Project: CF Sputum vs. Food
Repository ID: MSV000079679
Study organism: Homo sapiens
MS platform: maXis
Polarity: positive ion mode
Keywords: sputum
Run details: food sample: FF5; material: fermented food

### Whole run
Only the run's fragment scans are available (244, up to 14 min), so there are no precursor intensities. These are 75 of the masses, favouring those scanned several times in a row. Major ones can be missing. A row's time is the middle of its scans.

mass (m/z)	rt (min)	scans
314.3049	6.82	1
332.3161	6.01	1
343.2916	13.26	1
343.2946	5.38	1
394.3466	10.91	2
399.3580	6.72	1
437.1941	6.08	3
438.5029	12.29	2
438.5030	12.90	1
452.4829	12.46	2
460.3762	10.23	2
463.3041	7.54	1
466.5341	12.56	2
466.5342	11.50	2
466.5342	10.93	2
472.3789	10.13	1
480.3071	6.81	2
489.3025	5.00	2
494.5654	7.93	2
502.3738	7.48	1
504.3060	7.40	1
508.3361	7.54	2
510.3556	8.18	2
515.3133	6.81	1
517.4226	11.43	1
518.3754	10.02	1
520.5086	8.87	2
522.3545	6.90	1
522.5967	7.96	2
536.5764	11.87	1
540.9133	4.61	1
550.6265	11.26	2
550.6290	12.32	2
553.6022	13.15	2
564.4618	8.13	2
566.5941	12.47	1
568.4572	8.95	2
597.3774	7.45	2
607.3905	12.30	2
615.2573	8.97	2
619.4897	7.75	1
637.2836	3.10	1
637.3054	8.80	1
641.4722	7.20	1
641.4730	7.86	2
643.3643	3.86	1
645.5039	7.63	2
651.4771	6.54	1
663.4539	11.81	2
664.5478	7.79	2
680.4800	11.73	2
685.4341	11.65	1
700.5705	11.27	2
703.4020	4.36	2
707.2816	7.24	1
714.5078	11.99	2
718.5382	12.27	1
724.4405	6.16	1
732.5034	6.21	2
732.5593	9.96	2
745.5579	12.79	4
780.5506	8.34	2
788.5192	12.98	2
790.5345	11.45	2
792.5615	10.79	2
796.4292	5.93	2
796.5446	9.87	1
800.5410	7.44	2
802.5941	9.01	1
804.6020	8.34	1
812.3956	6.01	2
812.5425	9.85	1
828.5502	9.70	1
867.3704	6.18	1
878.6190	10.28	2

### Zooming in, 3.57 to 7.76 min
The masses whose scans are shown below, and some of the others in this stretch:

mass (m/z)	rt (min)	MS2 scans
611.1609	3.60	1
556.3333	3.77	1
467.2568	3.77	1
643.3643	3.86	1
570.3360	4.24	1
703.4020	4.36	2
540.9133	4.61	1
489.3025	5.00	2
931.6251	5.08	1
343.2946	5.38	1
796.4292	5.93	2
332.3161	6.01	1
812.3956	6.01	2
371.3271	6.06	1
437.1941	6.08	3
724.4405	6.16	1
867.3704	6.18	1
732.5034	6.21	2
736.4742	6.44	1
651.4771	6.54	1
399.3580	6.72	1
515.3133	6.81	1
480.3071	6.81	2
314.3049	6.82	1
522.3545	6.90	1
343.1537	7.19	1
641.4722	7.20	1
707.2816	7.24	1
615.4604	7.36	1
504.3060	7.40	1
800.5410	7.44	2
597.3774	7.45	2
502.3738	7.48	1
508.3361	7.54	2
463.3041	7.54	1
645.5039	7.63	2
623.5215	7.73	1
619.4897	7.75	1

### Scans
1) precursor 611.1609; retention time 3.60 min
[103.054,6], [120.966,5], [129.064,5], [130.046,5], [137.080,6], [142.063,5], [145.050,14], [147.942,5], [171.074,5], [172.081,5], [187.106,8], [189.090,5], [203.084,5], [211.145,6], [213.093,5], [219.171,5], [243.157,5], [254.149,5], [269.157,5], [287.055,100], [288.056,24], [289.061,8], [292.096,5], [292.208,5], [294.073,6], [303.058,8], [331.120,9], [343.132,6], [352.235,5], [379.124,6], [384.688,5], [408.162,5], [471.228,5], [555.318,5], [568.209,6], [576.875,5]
The ion is C27H31O16+.
Peak formulas, by exact mass:
379.124: C15H23O11+
331.120: C18H19O6+
287.055: C15H11O6+
145.050: C6H9O4+
103.054: C8H7+

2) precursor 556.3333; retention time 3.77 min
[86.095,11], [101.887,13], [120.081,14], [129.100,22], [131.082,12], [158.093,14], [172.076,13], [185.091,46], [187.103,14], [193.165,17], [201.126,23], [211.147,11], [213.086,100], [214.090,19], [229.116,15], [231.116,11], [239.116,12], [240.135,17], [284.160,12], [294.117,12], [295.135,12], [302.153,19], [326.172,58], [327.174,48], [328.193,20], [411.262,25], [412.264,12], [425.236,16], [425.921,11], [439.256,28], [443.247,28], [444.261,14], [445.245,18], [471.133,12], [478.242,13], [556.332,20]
Best ion formula, uncertain: C26H46N5O8+.
Peak formulas, by exact mass:
556.332: C26H46N5O8+ (precursor)
478.242: C23H34N4O7+•
445.245: C23H33N4O5+
439.256: C21H35N4O6+
326.172: C15H24N3O5+
295.135: C19H19O3+
284.160: C13H22N3O4+
240.135: C11H18N3O3+
213.086: C7H11N5O3+•
201.126: C12H15N3+•
185.091: C6H11N5O2+•
172.076: C11H10NO+
158.093: C6H12N3O2+
131.082: C5H11N2O2+
120.081: C8H10N+

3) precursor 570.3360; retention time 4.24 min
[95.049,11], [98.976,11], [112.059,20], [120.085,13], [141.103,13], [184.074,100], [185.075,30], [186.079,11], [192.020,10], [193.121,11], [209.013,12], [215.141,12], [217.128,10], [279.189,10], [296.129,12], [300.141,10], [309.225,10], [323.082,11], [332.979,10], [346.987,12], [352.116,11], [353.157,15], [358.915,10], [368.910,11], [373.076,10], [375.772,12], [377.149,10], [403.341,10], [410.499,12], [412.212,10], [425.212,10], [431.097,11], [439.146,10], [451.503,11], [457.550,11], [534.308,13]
Fragments with one fitting formula: 141.103 C7H13N2O+. No confident formula. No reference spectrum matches.

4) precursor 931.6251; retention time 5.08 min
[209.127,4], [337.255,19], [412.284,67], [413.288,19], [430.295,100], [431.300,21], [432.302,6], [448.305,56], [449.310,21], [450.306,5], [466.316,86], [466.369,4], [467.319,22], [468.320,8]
The ion is C52H87N2O12+.
Peak formulas, by exact mass:
466.369: C31H48NO2+
466.316: C26H44NO6+
450.306: C22H44NO8+
448.305: C26H42NO5+
430.295: C26H40NO4+
412.284: C26H38NO3+
337.255: C24H33O+

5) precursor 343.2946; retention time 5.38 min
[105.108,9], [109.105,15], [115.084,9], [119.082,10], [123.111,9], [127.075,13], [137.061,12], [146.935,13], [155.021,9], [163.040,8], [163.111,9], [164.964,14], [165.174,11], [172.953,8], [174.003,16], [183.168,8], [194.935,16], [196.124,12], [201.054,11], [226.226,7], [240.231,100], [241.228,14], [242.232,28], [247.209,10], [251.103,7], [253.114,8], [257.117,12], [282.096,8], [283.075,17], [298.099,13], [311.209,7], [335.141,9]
Best ion formula, uncertain: C19H39N2O3+. Some main peaks are unassigned, so the spectrum may be mixed.

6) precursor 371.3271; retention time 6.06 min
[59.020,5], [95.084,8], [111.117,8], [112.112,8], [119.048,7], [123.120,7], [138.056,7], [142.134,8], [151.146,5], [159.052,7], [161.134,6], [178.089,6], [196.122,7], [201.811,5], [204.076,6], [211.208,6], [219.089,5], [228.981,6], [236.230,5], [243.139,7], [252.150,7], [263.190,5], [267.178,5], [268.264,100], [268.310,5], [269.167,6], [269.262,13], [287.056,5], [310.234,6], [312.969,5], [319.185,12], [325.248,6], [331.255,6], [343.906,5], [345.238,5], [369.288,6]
The ion is C21H43N2O3+.
Peak formulas, by exact mass:
268.264: C17H34NO+
138.056: C7H8NO2+
112.112: C7H14N+
111.117: C8H15+

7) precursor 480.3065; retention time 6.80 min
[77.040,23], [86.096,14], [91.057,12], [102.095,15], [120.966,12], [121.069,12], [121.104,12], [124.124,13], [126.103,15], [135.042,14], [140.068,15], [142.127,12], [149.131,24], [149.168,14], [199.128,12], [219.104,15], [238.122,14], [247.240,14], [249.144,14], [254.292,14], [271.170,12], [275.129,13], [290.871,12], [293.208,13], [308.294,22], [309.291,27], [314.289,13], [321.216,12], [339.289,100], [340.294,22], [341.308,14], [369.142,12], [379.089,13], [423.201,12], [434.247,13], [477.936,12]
[M+H]+ of LPE 18:1, C23H46NO7P (rule-based lipid annotation). Double-bond position and branching are not determined.
Peak formulas, by exact mass:
339.289: C21H39O3+
238.122: C9H21NO4P+

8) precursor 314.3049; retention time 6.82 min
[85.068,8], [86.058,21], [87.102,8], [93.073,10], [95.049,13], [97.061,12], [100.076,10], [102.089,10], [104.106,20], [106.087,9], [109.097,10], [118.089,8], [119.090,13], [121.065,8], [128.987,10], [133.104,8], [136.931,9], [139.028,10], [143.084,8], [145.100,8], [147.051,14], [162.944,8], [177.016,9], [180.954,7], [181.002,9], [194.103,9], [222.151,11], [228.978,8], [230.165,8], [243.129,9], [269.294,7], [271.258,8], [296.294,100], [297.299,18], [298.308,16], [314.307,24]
The ion is C19H40NO2+.
Peak formulas, by exact mass:
314.307: C19H40NO2+ (precursor)
296.294: C19H38NO+ (H2O lost)
106.087: C4H12NO2+
104.106: C5H14NO+
100.076: C5H10NO+
95.049: C6H7O+

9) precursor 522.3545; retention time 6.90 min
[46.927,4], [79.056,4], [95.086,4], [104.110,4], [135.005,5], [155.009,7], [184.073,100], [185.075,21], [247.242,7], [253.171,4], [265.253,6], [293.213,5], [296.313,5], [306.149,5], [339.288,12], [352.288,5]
The ion is C26H53NO7P+.
Peak formulas, by exact mass:
339.288: C21H39O3+
265.253: C18H33O+
247.242: C18H31+
95.086: C7H11+

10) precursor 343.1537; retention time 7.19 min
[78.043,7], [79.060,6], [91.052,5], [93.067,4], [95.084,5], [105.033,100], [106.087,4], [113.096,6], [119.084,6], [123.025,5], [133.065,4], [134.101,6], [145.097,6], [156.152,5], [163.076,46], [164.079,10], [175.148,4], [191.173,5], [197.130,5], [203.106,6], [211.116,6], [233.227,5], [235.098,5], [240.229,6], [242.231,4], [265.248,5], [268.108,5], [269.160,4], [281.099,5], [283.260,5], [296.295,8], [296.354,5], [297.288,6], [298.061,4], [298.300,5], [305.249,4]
[M+H]+ of C20H22O5; probably Di(propylene glycol) dibenzoate, CC(COCC(C)OC(=O)c1ccccc1)OC(=O)c1ccccc1 or a near isomer.
Candidates for C20H22O5 [M+H]+, with the chance of each:
Di(propylene glycol) dibenzoate, CC(COCC(C)OC(=O)c1ccccc1)OC(=O)c1ccccc1: 0.43
3-(2-benzoyloxypropoxy)propyl benzoate, CC(COCCCOC(=O)c1ccccc1)OC(=O)c1ccccc1: 0.10
2-(2-benzoyloxypropoxy)propyl benzoate, CC(COC(=O)c1ccccc1)OCC(C)OC(=O)c1ccccc1: 0.09
something else: 0.38
Peak formulas, by exact mass:
235.098: C13H15O4+
175.148: C13H19+
163.076: C10H11O2+
133.065: C9H9O+
113.096: C7H13O+
105.033: C7H5O+

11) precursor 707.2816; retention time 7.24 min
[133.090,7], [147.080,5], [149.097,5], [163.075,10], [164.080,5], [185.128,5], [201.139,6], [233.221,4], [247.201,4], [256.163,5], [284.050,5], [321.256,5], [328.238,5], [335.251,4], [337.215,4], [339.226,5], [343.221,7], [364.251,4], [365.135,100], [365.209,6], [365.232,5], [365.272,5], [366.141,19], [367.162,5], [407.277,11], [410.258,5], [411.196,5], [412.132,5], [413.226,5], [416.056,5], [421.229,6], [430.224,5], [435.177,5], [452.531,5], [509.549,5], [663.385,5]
Comes out with scan 10, and together they fit one molecule, C20H22O5, as [M+H]+ there and [2M+Na]+ here. Tentatively Di(propylene glycol) dibenzoate, CC(COCC(C)OC(=O)c1ccccc1)OC(=O)c1ccccc1 or a related isomer (C20H22O5, [2M+Na]+). Another ion of the same compound would help confirm this.
Peak formulas, by exact mass:
435.177: C24H28NaO6+
411.196: C28H27O3+
367.162: C15H27O10+
365.232: C21H33O5+
365.209: C22H30NaO3+
365.135: C20H22NaO5+
163.075: C10H11O2+
147.080: C10H11O+

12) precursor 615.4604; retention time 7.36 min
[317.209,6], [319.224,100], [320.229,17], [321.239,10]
The ion is C36H64NaO6+.
Peak formulas, by exact mass:
321.239: C18H34NaO3+
319.224: C18H32NaO3+
317.209: C18H30NaO3+

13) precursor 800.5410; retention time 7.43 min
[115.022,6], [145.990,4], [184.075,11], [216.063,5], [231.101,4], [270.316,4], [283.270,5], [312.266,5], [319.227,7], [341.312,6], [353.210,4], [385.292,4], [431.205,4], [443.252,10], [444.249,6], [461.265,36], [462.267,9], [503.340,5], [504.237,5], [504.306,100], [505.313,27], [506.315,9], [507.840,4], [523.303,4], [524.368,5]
Best ion formula, uncertain: C41H80NNaO10P+. Another ion of the same compound would help confirm this.
Peak formulas, by exact mass:
504.306: C23H48NNaO7P+
444.249: C20H40NNaO6P+
385.292: C20H42NaO5+
319.227: C20H31O3+
312.266: C20H35NNa+
270.316: C18H40N+
231.101: C14H15O3+

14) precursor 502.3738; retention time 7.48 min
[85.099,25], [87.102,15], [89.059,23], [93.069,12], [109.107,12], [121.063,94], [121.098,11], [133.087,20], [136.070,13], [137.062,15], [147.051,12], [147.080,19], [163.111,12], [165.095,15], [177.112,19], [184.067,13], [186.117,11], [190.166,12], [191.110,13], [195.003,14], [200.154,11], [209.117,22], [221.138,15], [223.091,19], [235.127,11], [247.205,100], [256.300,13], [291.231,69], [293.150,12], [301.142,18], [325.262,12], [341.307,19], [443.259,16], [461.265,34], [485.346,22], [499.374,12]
The ion is C27H52NO7+. Some main peaks are unassigned, so the spectrum may be mixed.

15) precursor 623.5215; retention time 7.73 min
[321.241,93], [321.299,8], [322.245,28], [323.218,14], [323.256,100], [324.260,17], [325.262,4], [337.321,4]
The ion is C36H72NaO6+.
Peak formulas, by exact mass:
323.256: C18H36NaO3+
321.241: C18H34NaO3+

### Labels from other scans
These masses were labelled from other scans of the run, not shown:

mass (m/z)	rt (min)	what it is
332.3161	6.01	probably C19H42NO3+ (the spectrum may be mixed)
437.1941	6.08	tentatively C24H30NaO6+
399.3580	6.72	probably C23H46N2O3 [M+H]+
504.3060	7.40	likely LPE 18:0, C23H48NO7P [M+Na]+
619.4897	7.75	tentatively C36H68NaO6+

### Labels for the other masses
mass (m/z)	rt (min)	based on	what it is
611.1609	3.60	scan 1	C27H31O16+
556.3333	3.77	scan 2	tentatively C26H46N5O8+
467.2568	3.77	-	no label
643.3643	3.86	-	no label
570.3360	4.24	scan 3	no label
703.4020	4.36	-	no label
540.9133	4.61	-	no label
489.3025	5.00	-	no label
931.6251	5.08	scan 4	C52H87N2O12+
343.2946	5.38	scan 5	tentatively C19H39N2O3+ (the spectrum may be mixed)
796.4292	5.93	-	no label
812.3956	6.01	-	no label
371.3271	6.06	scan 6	C21H43N2O3+
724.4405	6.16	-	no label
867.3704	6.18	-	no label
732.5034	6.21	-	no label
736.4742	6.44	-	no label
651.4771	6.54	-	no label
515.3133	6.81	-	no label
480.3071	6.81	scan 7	LPE 18:1, C23H46NO7P [M+H]+
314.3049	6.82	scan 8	C19H40NO2+
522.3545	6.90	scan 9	C26H53NO7P+
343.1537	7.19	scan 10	likely Di(propylene glycol) dibenzoate or an isomer, C20H22O5 [M+H]+, usually a lab contaminant
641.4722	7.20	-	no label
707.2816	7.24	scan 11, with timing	probably [2M+Na]+ of the molecule that gives 343.1537 (likely Di(propylene glycol) dibenzoate or an isomer), usually a lab contaminant
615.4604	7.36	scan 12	C36H64NaO6+
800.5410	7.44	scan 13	tentatively C41H80NNaO10P+
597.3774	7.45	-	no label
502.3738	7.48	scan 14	probably C27H52NO7+ (the spectrum may be mixed)
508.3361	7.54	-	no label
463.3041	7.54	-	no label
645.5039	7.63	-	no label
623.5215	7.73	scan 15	C36H72NaO6+

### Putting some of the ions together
- At 7.19 min, 2 masses probably come from one molecule, likely Di(propylene glycol) dibenzoate or an isomer (C20H22O5), usually a lab contaminant: 343.1537 [M+H]+ and 707.2816 [2M+Na]+.